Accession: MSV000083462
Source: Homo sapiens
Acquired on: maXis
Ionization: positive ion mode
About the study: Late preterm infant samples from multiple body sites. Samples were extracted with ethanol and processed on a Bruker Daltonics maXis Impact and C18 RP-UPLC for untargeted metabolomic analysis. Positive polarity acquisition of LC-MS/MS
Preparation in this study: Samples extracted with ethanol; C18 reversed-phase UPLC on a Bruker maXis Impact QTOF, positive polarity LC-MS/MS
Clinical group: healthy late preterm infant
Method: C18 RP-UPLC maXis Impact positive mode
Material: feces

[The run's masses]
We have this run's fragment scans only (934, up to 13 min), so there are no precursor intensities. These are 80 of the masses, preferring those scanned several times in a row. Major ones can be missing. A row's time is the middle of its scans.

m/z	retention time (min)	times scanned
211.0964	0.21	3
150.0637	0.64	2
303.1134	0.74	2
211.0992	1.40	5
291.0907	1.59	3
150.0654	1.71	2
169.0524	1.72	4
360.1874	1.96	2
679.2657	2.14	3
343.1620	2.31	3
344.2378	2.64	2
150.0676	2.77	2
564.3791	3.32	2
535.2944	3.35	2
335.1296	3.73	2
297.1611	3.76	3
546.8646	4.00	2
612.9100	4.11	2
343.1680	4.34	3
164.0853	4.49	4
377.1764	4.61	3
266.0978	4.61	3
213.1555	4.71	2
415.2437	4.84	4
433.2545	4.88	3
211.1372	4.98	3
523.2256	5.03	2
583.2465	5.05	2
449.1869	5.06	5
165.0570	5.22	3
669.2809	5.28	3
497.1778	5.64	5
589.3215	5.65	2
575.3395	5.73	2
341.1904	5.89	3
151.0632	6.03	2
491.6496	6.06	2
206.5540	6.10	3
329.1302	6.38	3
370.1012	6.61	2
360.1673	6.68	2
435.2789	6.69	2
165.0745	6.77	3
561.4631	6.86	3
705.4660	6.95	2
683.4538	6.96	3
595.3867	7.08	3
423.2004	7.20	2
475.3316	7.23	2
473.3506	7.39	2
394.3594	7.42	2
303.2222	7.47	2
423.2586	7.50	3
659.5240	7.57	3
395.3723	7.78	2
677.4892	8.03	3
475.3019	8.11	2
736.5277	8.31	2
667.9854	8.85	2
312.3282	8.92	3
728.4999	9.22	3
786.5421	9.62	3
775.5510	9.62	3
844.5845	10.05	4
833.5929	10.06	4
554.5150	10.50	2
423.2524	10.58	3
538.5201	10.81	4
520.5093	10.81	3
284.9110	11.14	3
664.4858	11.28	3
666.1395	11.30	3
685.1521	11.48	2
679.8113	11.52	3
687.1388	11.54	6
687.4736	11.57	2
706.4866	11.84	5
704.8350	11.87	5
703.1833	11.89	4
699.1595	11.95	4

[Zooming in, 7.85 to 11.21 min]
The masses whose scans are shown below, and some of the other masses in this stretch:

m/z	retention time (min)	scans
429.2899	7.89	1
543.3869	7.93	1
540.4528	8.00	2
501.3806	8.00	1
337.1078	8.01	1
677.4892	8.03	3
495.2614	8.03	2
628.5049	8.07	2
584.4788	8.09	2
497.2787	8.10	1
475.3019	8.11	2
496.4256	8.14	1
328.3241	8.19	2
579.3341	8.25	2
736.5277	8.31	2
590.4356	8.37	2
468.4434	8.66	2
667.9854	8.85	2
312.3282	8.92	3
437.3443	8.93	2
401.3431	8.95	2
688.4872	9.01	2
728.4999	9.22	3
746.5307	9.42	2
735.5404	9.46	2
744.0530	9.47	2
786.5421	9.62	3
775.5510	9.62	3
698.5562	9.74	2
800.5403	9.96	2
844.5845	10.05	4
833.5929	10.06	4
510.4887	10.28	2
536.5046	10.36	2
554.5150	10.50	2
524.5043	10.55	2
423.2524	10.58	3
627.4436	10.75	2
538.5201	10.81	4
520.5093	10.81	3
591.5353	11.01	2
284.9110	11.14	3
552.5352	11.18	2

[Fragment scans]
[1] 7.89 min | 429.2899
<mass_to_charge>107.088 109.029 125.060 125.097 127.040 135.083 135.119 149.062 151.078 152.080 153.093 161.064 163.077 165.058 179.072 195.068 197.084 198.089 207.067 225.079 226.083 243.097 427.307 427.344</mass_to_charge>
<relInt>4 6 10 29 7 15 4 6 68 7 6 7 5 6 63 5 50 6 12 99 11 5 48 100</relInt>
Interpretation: Tentative composition C23H41O7+. A better scan would help confirm this. Much of the strong signal is not assigned to this ion.

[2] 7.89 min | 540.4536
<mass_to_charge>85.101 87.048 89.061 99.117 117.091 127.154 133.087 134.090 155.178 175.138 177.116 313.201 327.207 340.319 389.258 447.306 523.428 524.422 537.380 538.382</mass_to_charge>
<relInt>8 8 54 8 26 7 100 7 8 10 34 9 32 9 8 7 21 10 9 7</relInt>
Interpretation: Tentative composition C28H62NO8+. A better scan would help confirm this.
Assigned peaks:
524.422 C27H58NO8+ (loss of CH4)
155.178 C11H23+
117.091 C6H13O2+
99.117 C7H15+
85.101 C6H13+

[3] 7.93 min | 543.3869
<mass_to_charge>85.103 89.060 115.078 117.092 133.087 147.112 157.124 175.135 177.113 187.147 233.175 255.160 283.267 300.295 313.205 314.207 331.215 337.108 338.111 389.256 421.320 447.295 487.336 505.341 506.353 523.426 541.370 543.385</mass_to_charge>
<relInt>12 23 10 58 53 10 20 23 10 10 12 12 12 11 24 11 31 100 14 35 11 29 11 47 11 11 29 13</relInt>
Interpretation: Small ions: 157.124 C9H17O2+, 89.060 C4H9O2+. No formula scored well. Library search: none.

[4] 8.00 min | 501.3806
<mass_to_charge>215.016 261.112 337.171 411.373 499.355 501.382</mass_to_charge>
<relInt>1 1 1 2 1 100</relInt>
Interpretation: Tentative composition C26H54NaO7+. Another ion of the same compound would help confirm this.

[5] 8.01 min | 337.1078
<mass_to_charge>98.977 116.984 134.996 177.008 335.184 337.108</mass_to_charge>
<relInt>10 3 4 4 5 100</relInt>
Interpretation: Tentative composition C18H18NaO5+. A better scan would help confirm this.

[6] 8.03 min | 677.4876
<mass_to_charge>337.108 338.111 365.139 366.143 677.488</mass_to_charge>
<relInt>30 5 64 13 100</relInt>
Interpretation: Tentative composition C34H70NaO11+. Another ion of the same compound would help confirm this.

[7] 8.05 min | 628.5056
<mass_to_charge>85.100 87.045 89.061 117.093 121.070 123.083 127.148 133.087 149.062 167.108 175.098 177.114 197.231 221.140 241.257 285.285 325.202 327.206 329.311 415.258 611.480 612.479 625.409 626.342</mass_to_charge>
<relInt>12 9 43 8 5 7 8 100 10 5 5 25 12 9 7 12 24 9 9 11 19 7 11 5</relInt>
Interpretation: Tentative composition C32H70NO10+. A better scan would help confirm this.
Assigned peaks:
611.480 C32H67O10+ (loss of NH3)
415.258 C18H39O10+
325.202 C18H29O5+
221.140 C10H21O5+
175.098 C8H15O4+
167.108 C10H15O2+
149.062 C9H9O2+
133.087 C6H13O3+
127.148 C9H19+
117.093 C6H13O2+
89.061 C4H9O2+
87.045 C4H7O2+
85.100 C6H13+

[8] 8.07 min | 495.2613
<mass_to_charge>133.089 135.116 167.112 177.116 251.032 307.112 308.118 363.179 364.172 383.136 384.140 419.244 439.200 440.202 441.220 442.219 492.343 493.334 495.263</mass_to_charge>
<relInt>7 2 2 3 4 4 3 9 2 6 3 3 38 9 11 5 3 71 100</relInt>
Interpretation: Tentative composition C30H40O4P+. A better scan would help confirm this.

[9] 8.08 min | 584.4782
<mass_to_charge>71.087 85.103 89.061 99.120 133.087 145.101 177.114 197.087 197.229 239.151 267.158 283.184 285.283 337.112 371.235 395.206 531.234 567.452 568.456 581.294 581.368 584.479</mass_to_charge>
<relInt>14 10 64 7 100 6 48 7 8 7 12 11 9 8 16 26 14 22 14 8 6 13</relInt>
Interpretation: [M+NH4]+ of C30H62O9; a weak lead is CCCCCCCCCCCCCCOCCOCCOCCOCCOCCOCCOCCOCCO or something close to it. A better scan would help confirm this.
Assigned peaks:
584.479 C30H66NO9+ (precursor)
567.452 C30H63O9+ (loss of NH3)
267.158 C15H23O4+
239.151 C10H23O6+
197.229 C14H29+
177.114 C8H17O4+
145.101 C11H13+
133.087 C6H13O3+
89.061 C4H9O2+
71.087 C5H11+

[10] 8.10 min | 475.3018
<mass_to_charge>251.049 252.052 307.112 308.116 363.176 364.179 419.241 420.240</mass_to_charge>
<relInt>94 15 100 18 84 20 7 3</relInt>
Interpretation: Likely formula C28H43O4P ([M+H]+, ion C28H44O4P+). Likely class: Organic phosphoric acids and derivatives.
Assigned peaks:
363.176 C20H28O4P+
307.112 C16H20O4P+

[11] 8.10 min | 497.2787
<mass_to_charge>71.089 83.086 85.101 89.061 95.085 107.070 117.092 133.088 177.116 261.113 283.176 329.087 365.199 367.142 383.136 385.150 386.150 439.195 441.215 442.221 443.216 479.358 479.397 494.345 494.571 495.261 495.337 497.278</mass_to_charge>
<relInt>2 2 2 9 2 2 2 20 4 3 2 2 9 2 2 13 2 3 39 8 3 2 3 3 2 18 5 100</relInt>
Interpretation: Likely formula C24H40N4O5S ([M+H]+, ion C24H41N4O5S+). A better scan would help confirm this.
Assigned peaks:
497.278 C24H41N4O5S+ (precursor)
441.215 C20H33N4O5S+ (loss of C4H8)
383.136 C16H23N4O5S+
367.142 C16H23N4O4S+
117.092 C6H13O2+
107.070 C4H11O3+
95.085 C7H11+
85.101 C6H13+
83.086 C6H11+
Structure candidates for C24H40N4O5S [M+H]+, most likely first:
Cc1c(C)c(S(=O)(=O)NC(N)=NCCCC(N)C(=O)OC(C)(C)C)c(C)c2c1OC(C)(C)CC2 0.35
Cc1c(C)c(S(=O)(=O)NC(N)=NCCCCNC(=O)OC(C)(C)C)c(C)c2c1OC(C)(C)CC2 0.04
other 0.61

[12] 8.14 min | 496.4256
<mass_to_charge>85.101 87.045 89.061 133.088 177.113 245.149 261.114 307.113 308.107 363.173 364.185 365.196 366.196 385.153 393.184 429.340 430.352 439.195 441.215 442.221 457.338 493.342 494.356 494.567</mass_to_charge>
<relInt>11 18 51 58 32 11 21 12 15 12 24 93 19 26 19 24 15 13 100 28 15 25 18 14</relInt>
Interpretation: Tentative composition C26H58NO7+. A better scan would help confirm this. Much of the strong signal is not assigned to this ion.

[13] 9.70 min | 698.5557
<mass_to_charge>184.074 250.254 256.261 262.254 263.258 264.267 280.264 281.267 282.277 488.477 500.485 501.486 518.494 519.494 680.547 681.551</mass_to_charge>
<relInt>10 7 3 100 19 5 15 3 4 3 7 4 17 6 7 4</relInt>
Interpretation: Likely formula C40H75NO8 ([M+H]+, ion C40H76NO8+). Likely class: Sphingolipids.
Assigned peaks:
680.547 C40H74NO7+ (loss of H2O)
519.494 C38H63+
518.494 C34H64NO2+
500.485 C34H62NO+
280.264 C18H34NO+
264.267 C18H34N+
262.254 C18H32N+
250.254 C17H32N+

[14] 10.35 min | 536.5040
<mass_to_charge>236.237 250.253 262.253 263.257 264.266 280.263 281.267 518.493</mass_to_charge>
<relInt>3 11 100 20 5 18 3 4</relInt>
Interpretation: Likely formula C34H65NO3 ([M+H]+, ion C34H66NO3+). Likely class: Sphingolipids.
Assigned peaks:
280.263 C18H34NO+
264.266 C18H34N+
262.253 C18H32N+
250.253 C17H32N+

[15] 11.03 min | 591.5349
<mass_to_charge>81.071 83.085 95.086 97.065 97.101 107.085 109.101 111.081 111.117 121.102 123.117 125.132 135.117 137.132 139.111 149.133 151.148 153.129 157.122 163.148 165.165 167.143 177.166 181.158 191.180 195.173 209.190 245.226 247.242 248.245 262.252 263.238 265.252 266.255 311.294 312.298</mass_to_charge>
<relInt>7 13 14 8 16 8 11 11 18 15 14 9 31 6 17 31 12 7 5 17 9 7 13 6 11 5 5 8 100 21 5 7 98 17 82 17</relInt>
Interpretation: Ion formula C38H71O4+; adduct and structure open. Likely class: Fatty Acyls.
Assigned peaks:
311.294 C20H39O2+
265.252 C18H33O+
263.238 C18H31O+
247.242 C18H31+
245.226 C18H29+
209.190 C14H25O+
195.173 C13H23O+
191.180 C14H23+
181.158 C12H21O+
177.166 C13H21+
167.143 C11H19O+
165.165 C12H21+
163.148 C12H19+
157.122 C9H17O2+
153.129 C10H17O+
151.148 C11H19+
149.133 C11H17+
139.111 C9H15O+
137.132 C10H17+
135.117 C10H15+
125.132 C9H17+
123.117 C9H15+
121.102 C9H13+
111.117 C8H15+
111.081 C7H11O+
109.101 C8H13+
107.085 C8H11+
97.101 C7H13+
97.065 C6H9O+
95.086 C7H11+
83.085 C6H11+
81.071 C6H9+

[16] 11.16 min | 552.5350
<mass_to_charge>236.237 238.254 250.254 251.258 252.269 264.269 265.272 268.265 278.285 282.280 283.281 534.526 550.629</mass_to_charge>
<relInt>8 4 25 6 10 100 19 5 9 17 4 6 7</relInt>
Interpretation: The fragments point to ceramide: Cer 18:1;O2/17:0, C35H69NO3, [M+H]+.
Assigned peaks:
534.526 C35H68NO2+ (loss of H2O)
282.280 C18H36NO+
278.285 C19H36N+
268.265 C17H34NO+
264.269 C18H34N+
252.269 C17H34N+
250.254 C17H32N+
236.237 C16H30N+

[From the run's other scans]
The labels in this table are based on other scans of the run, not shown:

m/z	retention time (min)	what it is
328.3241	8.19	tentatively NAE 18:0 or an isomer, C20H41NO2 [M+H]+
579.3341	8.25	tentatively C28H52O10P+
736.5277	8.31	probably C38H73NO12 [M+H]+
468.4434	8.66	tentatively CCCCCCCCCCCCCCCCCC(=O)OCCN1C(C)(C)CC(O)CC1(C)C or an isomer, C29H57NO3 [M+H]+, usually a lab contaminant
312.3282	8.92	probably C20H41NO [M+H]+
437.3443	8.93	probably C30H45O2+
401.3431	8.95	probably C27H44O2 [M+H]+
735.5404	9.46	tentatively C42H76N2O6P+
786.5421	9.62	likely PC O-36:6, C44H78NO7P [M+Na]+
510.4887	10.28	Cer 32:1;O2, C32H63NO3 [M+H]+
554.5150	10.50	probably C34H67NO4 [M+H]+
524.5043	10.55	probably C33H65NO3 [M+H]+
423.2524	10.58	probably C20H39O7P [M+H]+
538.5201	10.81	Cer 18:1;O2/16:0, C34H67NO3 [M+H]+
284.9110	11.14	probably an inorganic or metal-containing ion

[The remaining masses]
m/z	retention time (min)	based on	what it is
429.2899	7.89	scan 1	tentatively C23H41O7+ (the spectrum may be mixed)
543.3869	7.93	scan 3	not assigned
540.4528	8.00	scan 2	tentatively C28H62NO8+
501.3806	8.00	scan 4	tentatively C26H54NaO7+
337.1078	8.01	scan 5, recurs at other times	tentatively C18H18NaO5+ (perhaps background, or a peak's tail)
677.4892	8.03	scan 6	tentatively C34H70NaO11+
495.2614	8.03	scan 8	tentatively C30H40O4P+
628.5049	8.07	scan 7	tentatively C32H70NO10+
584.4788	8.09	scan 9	tentatively CCCCCCCCCCCCCCOCCOCCOCCOCCOCCOCCOCCOCCO or an isomer, C30H62O9 [M+NH4]+, usually a lab contaminant
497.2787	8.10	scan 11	probably C24H40N4O5S [M+H]+
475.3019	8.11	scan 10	probably C28H43O4P [M+H]+
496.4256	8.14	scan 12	tentatively C26H58NO7+ (the spectrum may be mixed)
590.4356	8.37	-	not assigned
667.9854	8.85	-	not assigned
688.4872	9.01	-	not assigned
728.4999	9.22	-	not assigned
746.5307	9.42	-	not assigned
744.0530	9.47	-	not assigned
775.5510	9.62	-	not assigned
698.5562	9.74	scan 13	probably C40H75NO8 [M+H]+
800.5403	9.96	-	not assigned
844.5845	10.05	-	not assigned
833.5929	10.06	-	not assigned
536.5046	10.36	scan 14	probably C34H65NO3 [M+H]+
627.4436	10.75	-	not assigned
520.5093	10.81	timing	probably [M+H-H2O]+ of the molecule that gives 538.5201 (Cer 18:1;O2/16:0)
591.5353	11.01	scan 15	C38H71O4+
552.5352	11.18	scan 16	Cer 18:1;O2/17:0, C35H69NO3 [M+H]+

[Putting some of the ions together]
- At 10.81 min, 2 masses probably come from one molecule, Cer 18:1;O2/16:0 (C34H67NO3): 538.5201 [M+H]+ and 520.5093 [M+H-H2O]+.